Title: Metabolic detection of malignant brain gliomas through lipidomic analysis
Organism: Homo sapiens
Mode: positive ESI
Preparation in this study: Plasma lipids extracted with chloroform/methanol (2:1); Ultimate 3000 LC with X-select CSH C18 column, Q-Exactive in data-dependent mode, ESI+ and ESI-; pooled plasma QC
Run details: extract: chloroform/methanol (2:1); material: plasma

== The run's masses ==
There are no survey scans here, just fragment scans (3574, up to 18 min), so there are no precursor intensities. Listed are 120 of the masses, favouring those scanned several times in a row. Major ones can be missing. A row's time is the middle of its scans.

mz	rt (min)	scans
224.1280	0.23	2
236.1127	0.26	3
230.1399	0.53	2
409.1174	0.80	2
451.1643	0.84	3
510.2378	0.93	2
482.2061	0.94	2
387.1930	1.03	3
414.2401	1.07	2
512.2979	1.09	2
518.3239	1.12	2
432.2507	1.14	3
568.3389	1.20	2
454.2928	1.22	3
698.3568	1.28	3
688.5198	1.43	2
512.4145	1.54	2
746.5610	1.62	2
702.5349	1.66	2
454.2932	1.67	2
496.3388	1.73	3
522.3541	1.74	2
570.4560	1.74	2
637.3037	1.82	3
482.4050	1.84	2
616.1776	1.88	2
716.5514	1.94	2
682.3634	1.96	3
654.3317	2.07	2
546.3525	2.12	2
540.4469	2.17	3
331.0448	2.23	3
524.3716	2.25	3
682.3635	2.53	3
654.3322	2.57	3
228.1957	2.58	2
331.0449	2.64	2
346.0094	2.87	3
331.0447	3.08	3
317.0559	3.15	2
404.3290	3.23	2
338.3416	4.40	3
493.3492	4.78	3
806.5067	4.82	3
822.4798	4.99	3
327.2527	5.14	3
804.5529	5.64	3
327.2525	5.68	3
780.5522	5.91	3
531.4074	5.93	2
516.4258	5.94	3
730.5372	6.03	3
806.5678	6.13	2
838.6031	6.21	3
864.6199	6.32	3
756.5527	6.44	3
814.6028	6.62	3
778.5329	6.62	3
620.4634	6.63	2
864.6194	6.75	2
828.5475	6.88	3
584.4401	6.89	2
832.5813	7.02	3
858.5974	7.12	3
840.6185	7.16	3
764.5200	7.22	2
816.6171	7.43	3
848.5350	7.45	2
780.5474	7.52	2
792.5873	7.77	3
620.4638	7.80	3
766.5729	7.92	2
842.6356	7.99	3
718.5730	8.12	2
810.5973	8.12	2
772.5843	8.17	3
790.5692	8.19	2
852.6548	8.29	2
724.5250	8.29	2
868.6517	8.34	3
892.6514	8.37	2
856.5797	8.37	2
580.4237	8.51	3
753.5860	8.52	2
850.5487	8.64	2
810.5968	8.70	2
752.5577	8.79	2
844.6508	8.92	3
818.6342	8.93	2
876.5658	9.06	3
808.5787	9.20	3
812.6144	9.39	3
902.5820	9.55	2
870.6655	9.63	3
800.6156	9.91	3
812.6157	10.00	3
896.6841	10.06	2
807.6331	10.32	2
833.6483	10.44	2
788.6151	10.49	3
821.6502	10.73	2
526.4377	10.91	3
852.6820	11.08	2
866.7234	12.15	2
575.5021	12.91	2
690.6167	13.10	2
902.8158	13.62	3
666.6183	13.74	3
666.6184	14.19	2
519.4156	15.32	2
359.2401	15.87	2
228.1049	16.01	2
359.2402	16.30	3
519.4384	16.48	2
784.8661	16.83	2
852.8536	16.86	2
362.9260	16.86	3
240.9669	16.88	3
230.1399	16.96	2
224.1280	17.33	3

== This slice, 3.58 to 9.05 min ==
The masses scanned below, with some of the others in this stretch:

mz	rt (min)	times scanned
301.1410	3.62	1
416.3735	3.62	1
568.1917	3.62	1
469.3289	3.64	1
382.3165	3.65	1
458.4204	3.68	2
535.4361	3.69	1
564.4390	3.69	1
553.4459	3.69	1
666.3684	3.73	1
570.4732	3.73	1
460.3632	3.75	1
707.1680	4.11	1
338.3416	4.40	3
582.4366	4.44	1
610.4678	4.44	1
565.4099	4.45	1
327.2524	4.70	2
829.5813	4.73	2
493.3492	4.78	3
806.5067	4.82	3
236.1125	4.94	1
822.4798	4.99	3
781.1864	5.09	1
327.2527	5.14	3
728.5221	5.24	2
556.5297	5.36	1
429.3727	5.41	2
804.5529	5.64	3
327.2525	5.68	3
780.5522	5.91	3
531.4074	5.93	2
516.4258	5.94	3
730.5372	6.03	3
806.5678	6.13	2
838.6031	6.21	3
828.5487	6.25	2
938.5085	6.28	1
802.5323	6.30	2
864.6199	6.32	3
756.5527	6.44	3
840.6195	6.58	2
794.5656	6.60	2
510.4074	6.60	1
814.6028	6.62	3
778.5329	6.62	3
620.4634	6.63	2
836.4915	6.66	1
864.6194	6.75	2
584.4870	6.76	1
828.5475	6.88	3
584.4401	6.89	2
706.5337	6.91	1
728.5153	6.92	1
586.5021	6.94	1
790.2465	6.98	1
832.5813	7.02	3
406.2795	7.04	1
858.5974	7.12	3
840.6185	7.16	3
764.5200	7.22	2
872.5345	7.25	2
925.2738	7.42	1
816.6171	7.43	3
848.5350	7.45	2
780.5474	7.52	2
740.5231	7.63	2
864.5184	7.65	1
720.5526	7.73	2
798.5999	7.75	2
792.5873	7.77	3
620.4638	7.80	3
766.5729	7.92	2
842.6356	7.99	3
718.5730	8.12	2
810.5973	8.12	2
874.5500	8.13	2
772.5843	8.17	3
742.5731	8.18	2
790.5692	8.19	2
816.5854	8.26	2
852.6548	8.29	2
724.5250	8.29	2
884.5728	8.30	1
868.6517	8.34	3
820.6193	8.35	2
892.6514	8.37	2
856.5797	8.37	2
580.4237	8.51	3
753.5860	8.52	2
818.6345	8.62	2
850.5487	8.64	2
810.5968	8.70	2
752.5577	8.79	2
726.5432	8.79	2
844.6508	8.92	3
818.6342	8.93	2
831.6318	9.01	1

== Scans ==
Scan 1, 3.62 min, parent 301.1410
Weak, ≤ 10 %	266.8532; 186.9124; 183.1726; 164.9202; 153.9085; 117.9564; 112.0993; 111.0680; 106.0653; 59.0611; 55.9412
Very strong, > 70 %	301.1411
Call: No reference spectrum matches. No formula scored well. Small ions: 106.0653 C7H8N+, 59.0611 C2H7N2+.

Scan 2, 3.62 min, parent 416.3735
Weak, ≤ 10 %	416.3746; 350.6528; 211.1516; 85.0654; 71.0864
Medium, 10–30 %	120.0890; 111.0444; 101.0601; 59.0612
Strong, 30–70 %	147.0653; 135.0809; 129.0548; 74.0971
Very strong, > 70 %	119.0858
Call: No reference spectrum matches. Ranked ion formulas (unconfirmed): C24H50NO4+ 0.78. Under C24H50NO4+: fragments: 147.0653 C6H11O4+, 135.0809 C9H11O+, 129.0548 C6H9O3+, 119.0858 C9H11+, 111.0444 C6H7O2+, 101.0601 C5H9O2+, 85.0654 C5H9O+, 71.0864 C5H11+.

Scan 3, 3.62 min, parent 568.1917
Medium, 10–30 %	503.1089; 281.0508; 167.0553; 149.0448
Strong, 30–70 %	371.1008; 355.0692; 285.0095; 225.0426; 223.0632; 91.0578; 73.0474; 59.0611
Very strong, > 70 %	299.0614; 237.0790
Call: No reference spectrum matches. No formula scored well. Small ions: 59.0611 C2H7N2+.

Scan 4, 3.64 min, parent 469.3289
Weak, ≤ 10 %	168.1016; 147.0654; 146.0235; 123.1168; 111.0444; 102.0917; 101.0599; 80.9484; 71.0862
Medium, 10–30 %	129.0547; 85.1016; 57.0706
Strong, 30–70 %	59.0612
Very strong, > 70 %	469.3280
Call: Ion formula probably C28H46NaO4+. This ion alone may not settle the call. Estimated probability 0.61.
Peaks:
  469.3280: C28H46NaO4+ precursor
  147.0654: C6H11O4+
  129.0547: C6H9O3+
  123.1168: C9H15+
  111.0444: C6H7O2+
  101.0599: C5H9O2+
  85.1016: C6H13+
  71.0862: C5H11+
  57.0706: C4H9+

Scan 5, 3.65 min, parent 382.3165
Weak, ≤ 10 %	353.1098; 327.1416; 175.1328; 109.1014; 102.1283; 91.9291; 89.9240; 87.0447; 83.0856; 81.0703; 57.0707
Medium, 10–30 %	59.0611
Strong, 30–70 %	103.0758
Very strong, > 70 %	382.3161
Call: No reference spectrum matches. No formula scored well. Small ions: 109.1014 C8H13+, 102.1283 C6H16N+, 87.0447 C4H7O2+, 83.0856 C6H11+, 81.0703 C6H9+, 59.0611 C2H7N2+, 57.0707 C4H9+.

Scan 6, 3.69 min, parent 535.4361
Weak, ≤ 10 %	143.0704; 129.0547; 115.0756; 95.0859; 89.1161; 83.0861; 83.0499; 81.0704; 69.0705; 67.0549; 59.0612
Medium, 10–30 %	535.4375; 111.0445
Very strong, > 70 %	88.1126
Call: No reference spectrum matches. No formula scored well. Small ions: 95.0859 C7H11+, 88.1126 C5H14N+, 83.0499 C5H7O+, 81.0704 C6H9+, 69.0705 C5H9+, 67.0549 C5H7+, 59.0612 C2H7N2+.

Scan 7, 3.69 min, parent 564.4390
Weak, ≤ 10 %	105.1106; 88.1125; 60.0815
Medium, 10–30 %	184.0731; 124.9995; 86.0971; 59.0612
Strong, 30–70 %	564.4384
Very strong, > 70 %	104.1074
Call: C30H63NO6P+; most likely C30H62NO6P as [M+H]+. No structure assigned. Estimated probability 0.93.
Peaks:
  564.4384: C30H63NO6P+ precursor
  184.0731: C5H15NO4P+
  124.9995: C2H6O4P+
  104.1074: C5H14NO+
  86.0971: C5H12N+
  60.0815: C3H10N+

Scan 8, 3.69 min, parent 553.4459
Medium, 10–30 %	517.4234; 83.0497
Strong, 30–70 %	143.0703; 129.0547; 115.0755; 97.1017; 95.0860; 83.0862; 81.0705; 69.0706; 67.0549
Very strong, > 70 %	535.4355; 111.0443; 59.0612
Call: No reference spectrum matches. No formula scored well. Neutral losses: H2O to 535.4355. Small ions: 97.1017 C7H13+, 95.0860 C7H11+, 83.0862 C6H11+, 81.0705 C6H9+, 69.0706 C5H9+, 67.0549 C5H7+, 59.0612 C2H7N2+.

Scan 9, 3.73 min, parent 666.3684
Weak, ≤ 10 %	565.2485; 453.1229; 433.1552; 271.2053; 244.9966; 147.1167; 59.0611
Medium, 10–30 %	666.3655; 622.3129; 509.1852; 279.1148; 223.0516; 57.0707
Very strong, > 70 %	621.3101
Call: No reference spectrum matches. No formula scored well. Small ions: 147.1167 C11H15+, 57.0707 C4H9+.

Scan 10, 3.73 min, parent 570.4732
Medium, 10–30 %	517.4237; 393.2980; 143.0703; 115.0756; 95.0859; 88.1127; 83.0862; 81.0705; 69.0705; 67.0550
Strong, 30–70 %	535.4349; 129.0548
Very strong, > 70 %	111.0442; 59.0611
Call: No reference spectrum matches. No formula scored well. Small ions: 95.0859 C7H11+, 88.1127 C5H14N+, 83.0862 C6H11+, 81.0705 C6H9+, 69.0705 C5H9+, 67.0550 C5H7+, 59.0611 C2H7N2+.

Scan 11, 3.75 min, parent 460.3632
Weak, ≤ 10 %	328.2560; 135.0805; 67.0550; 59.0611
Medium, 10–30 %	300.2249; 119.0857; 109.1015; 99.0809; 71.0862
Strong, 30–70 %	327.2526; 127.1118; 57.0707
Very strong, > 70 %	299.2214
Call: Ion formula probably C25H50NO6+.
Peaks:
  327.2526: C19H35O4+
  299.2214: C17H31O4+
  127.1118: C8H15O+
  119.0857: C9H11+
  109.1015: C8H13+
  99.0809: C6H11O+
  71.0862: C5H11+
  67.0550: C5H7+
  57.0707: C4H9+

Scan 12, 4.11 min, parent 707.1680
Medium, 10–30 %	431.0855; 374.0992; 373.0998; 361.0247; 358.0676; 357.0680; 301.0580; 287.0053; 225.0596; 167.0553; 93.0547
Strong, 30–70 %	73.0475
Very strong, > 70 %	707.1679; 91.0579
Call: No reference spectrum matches. No formula scored well. Small ions: 93.0547 C3H9O3+.

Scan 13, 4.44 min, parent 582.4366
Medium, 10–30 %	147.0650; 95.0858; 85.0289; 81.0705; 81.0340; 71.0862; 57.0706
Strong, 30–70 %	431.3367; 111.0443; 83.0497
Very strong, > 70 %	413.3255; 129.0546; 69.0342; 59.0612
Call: Ion formula probably C33H60NO7+. Estimated probability 0.50.
Peaks:
  431.3367: C24H47O6+
  413.3255: C24H45O5+
  147.0650: C6H11O4+
  129.0546: C6H9O3+
  111.0443: C6H7O2+
  95.0858: C7H11+
  85.0289: C4H5O2+
  83.0497: C5H7O+
  81.0705: C6H9+
  81.0340: C5H5O+
  71.0862: C5H11+
  69.0342: C4H5O+
  57.0706: C4H9+

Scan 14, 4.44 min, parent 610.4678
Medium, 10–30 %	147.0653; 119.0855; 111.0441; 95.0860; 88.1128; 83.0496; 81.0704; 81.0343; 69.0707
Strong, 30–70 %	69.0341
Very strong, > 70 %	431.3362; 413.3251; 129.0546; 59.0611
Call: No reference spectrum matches. No formula scored well. Small ions: 119.0855 C9H11+, 95.0860 C7H11+, 88.1128 C5H14N+, 81.0704 C6H9+, 81.0343 C5H5O+, 69.0707 C5H9+, 69.0341 C4H5O+, 59.0611 C2H7N2+.

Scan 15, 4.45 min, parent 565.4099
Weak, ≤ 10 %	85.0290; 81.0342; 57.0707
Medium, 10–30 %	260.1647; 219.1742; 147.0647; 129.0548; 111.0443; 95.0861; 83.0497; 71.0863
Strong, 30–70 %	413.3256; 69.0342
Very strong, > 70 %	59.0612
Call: C33H57O7+; most likely C33H56O7 as [M+H]+. No structure assigned. Estimated probability 0.79.
Peaks:
  413.3256: C24H45O5+
  219.1742: C15H23O+
  147.0647: C6H11O4+
  129.0548: C6H9O3+
  111.0443: C6H7O2+
  95.0861: C7H11+
  85.0290: C4H5O2+
  83.0497: C5H7O+
  81.0342: C5H5O+
  71.0863: C5H11+
  69.0342: C4H5O+
  57.0707: C4H9+

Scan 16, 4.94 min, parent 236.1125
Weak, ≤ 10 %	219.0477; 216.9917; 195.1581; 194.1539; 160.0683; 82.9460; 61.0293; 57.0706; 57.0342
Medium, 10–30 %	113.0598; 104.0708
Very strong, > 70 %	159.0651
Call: Likely triacetin, CC(=O)OCC(COC(C)=O)OC(C)=O or a close isomer (C9H14O6, [M+NH4]+). Estimated probability 0.84.
Chance of each structure for C9H14O6 [M+NH4]+:
  triacetin, CC(=O)OCC(COC(C)=O)OC(C)=O (0.42)
  1,1-diacetyloxypropan-2-yl acetate, CC(=O)OC(C)C(OC(C)=O)OC(C)=O (0.04)
  none of these (0.54)
Peaks:
  159.0651: C7H11O4+
  113.0598: C6H9O2+
  57.0342: C3H5O+

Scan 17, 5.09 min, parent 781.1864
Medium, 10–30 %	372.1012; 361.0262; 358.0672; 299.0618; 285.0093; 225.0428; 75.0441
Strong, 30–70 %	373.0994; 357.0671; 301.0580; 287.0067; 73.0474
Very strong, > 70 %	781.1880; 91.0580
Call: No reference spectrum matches. No formula scored well. Small ions: 75.0441 C3H7O2+.

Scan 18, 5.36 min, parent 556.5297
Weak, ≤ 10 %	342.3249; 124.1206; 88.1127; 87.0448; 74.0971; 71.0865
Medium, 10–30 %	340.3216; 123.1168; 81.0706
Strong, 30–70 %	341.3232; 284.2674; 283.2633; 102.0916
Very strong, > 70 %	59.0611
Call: Ion formula probably C34H70NO4+.

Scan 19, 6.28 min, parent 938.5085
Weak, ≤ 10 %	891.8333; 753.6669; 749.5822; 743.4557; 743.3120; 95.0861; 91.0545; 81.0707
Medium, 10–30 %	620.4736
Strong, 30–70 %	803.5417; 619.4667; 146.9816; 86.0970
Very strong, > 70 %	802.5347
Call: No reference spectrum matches. No formula scored well. Small ions: 95.0861 C7H11+, 91.0545 C7H7+, 86.0970 C5H12N+, 81.0707 C6H9+.

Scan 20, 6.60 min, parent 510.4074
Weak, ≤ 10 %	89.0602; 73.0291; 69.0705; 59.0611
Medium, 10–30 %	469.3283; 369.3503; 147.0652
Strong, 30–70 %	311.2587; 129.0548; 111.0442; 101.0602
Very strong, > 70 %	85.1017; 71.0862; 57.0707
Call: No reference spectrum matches. Ranked ion formulas (unconfirmed): C30H57NO3P+ 0.43. Small ions: 89.0602 C4H9O2+, 85.1017 C6H13+, 73.0291 C3H5O2+, 71.0862 C5H11+, 69.0705 C5H9+, 59.0611 C2H7N2+, 57.0707 C4H9+.

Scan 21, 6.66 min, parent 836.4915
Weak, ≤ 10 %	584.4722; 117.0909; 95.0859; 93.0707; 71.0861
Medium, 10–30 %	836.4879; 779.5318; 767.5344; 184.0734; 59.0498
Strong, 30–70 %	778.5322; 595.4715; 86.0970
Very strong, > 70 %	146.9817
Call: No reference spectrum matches. No formula scored well. Small ions: 95.0859 C7H11+, 93.0707 C7H9+, 86.0970 C5H12N+, 71.0861 C5H11+, 59.0498 C3H7O+.

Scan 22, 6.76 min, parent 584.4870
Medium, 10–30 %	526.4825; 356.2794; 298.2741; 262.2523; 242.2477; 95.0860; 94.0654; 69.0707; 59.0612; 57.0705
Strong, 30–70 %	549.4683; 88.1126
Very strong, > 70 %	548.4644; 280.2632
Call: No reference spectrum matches. No formula scored well. Small ions: 95.0860 C7H11+, 94.0654 C6H8N+, 88.1126 C5H14N+, 69.0707 C5H9+, 59.0612 C2H7N2+, 57.0705 C4H9+.

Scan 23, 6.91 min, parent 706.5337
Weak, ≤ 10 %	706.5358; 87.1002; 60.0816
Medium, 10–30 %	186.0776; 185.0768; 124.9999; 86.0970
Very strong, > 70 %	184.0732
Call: Lipid: PC 30:0 (C38H76NO8P, [M+H]+).
Peaks:
  706.5358: C38H77NO8P+ precursor
  184.0732: C5H15NO4P+
  124.9999: C2H6O4P+
  86.0970: C5H12N+

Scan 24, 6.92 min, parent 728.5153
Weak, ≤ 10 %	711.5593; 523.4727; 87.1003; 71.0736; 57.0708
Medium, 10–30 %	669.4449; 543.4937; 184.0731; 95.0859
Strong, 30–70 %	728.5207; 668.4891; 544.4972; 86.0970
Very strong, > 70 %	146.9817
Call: Elutes with scan 23, and the two masses fit one molecule, C38H76NO8P, as [M+H]+ there and [M+Na]+ here. The ion is then C38H76NNaO8P+.
Peaks:
  728.5207: C38H76NNaO8P+ precursor
  669.4449: C35H67NaO8P+
  543.4937: C33H68O3P+
  146.9817: C2H5NaO4P+
  95.0859: C7H11+
  86.0970: C5H12N+
  57.0708: C4H9+

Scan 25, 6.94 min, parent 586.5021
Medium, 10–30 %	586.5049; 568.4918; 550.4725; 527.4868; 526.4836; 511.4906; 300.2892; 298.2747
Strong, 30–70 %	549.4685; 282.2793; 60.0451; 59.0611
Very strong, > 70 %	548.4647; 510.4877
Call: C34H68NO6+; most likely C34H67NO6 as [M+H]+. No structure assigned. Estimated probability 0.97.
Peaks:
  586.5049: C34H68NO6+ precursor
  568.4918: C34H66NO5+
  526.4836: C32H64NO4+
  510.4877: C32H64NO3+
  300.2892: C18H38NO2+
  298.2747: C18H36NO2+
  282.2793: C18H36NO+
  60.0451: C2H6NO+

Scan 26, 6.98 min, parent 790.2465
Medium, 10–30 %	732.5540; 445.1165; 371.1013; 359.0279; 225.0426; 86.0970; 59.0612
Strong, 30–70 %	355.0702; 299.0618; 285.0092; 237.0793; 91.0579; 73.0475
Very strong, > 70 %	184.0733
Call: Reads as siloxane background ion. Estimated probability 0.95.

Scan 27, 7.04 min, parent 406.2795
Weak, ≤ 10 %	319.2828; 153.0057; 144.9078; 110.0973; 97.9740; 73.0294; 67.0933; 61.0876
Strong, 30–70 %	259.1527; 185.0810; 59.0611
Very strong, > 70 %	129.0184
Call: [M+NH4]+ of C20H36O7; a weak lead is CCCCCCOC(=O)C(O)(CC(=O)OCCCC)CC(=O)OCCCC or something close to it. Estimated probability 0.51.
Chance of each structure for C20H36O7 [M+NH4]+:
  CCCCCCOC(=O)C(O)(CC(=O)OCCCC)CC(=O)OCCCC (0.05)
  tributyl 2-ethoxypropane-1,2,3-tricarboxylate, CCCCOC(=O)CC(CC(=O)OCCCC)(OCC)C(=O)OCCCC (0.05)
  none of these (0.90)
Peaks:
  185.0810: C9H13O4+
  129.0184: C5H5O4+
  73.0294: C3H5O2+

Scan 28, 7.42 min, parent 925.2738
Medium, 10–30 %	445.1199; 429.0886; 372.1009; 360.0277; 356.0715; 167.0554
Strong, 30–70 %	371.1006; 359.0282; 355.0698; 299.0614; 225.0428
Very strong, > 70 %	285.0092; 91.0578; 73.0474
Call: Reads as siloxane background ion. Estimated probability 0.95.

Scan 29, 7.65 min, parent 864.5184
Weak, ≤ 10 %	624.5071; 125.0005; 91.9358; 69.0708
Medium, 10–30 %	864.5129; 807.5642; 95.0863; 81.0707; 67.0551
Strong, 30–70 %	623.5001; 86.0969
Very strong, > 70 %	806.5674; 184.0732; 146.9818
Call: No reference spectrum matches. No formula scored well. Small ions: 95.0863 C7H11+, 86.0969 C5H12N+, 81.0707 C6H9+, 69.0708 C5H9+, 67.0551 C5H7+.

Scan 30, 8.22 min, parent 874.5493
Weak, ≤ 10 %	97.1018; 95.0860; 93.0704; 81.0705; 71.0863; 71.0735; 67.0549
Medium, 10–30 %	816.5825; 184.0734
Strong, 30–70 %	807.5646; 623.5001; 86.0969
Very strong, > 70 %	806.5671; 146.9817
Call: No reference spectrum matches. No formula scored well. Small ions: 97.1018 C7H13+, 95.0860 C7H11+, 93.0704 C7H9+, 86.0969 C5H12N+, 81.0705 C6H9+, 71.0863 C5H11+, 67.0549 C5H7+.

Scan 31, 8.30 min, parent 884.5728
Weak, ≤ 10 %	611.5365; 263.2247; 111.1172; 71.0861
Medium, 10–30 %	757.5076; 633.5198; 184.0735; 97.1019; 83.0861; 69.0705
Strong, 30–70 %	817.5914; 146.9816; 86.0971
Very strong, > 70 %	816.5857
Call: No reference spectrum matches. No formula scored well. Small ions: 111.1172 C8H15+, 97.1019 C7H13+, 86.0971 C5H12N+, 83.0861 C6H11+, 71.0861 C5H11+, 69.0705 C5H9+.

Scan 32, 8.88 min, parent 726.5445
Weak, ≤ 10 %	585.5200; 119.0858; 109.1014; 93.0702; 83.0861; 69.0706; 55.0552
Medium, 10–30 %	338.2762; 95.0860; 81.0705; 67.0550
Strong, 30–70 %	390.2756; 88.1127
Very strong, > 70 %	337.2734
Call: A weak lead: PE O-36:4, C41H76NO7P, [M+H]+. Estimated probability 0.60.
Peaks:
  390.2756: C20H41NO4P+
  337.2734: C21H37O3+
  119.0858: C9H11+
  109.1014: C8H13+
  95.0860: C7H11+
  93.0702: C7H9+
  88.1127: C5H14N+
  83.0861: C6H11+
  81.0705: C6H9+
  69.0706: C5H9+
  67.0550: C5H7+
  55.0552: C4H7+

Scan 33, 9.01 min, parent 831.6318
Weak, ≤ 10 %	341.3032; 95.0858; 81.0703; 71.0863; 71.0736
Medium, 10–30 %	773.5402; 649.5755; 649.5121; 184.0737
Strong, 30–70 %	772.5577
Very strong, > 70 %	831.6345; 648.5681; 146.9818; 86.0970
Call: Composition C47H89N2NaO6P+; not identified further. Estimated probability 0.99.
Peaks:
  831.6345: C47H89N2NaO6P+ precursor
  146.9818: C2H5NaO4P+
  86.0970: C5H12N+
  71.0863: C5H11+

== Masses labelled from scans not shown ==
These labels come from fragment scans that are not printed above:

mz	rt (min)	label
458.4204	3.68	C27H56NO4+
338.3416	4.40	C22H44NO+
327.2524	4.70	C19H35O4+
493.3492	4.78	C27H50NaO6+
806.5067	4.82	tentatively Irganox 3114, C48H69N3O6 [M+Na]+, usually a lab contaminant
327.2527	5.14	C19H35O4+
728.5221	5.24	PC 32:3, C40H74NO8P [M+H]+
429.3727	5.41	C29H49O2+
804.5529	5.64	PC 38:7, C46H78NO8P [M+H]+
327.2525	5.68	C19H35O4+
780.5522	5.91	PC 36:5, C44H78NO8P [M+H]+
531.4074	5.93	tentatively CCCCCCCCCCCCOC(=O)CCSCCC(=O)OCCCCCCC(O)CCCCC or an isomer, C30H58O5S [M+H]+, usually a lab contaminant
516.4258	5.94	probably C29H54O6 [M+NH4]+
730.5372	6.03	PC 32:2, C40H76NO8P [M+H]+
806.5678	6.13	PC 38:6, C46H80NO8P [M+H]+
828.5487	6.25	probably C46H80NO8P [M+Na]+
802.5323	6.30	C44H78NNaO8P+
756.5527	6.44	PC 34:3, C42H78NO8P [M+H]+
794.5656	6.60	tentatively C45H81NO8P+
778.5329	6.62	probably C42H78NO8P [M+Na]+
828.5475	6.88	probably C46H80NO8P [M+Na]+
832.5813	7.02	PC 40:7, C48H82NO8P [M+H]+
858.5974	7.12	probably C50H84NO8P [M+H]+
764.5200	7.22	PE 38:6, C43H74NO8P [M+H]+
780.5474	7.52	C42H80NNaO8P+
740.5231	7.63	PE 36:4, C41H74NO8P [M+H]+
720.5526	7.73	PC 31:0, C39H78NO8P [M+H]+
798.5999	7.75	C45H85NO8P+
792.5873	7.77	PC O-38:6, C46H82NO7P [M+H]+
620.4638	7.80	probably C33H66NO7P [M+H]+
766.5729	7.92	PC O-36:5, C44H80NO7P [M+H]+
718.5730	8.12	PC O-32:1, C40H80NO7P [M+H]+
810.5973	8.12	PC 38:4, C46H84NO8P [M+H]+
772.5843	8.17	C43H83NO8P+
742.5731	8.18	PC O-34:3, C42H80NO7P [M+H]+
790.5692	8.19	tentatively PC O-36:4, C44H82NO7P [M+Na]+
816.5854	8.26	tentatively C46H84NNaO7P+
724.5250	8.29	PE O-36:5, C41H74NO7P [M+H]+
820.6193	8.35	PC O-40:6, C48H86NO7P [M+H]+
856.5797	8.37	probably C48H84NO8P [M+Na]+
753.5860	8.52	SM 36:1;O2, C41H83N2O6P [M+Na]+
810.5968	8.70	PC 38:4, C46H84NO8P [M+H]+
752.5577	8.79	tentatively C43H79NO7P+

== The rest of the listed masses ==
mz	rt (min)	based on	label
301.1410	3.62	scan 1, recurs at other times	unlabelled (perhaps background, or a peak's tail)
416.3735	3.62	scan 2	unlabelled
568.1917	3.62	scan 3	unlabelled
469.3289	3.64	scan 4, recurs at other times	tentatively C28H46NaO4+ (perhaps background, or a peak's tail)
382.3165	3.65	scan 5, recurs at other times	unlabelled (perhaps background, or a peak's tail)
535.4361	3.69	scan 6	unlabelled
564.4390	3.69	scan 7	probably C30H62NO6P [M+H]+
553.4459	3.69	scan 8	unlabelled
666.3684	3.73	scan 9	unlabelled
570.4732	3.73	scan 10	unlabelled
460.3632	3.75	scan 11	tentatively C25H50NO6+
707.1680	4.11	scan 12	unlabelled
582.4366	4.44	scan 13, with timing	probably [M+NH4]+ of the molecule that gives 565.4099 (C33H56O7)
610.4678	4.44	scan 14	unlabelled
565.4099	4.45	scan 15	probably C33H56O7 [M+H]+
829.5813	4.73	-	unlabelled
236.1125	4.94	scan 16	likely triacetin or an isomer, C9H14O6 [M+NH4]+
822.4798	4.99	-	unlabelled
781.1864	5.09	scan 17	unlabelled
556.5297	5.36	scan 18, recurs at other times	tentatively C34H70NO4+ (perhaps background, or a peak's tail)
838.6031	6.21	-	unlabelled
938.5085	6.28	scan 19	unlabelled
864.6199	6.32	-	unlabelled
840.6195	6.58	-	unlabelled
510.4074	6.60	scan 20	unlabelled
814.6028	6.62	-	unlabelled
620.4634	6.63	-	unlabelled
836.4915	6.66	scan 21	unlabelled
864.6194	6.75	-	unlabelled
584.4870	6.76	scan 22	unlabelled
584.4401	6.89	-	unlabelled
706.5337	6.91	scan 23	PC 30:0, C38H76NO8P [M+H]+
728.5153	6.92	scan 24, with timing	probably [M+Na]+ of the molecule that gives 706.5337 (PC 30:0)
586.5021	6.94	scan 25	probably C34H67NO6 [M+H]+
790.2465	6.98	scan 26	probably a siloxane background ion
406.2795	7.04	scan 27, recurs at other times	tentatively CCCCCCOC(=O)C(O)(CC(=O)OCCCC)CC(=O)OCCCC or an isomer, C20H36O7 [M+NH4]+, usually a lab contaminant (perhaps background, or a peak's tail)
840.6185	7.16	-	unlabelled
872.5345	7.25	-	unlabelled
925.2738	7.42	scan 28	probably a siloxane background ion
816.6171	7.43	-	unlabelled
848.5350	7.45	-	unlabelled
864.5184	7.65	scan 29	unlabelled
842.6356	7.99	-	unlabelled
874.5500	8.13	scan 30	unlabelled
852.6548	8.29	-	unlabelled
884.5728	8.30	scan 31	unlabelled
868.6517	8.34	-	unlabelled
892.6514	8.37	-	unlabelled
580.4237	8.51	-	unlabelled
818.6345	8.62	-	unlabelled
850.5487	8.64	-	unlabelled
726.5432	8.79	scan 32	tentatively PE O-36:4, C41H76NO7P [M+H]+
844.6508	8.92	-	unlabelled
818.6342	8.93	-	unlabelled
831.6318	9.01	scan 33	C47H89N2NaO6P+

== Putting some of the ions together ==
- At 4.45 min, 2 masses probably come from one molecule, C33H56O7: 565.4099 [M+H]+ and 582.4366 [M+NH4]+.
- At 6.91 min, 2 masses probably come from one molecule, PC 30:0 (C38H76NO8P): 706.5337 [M+H]+ and 728.5153 [M+Na]+.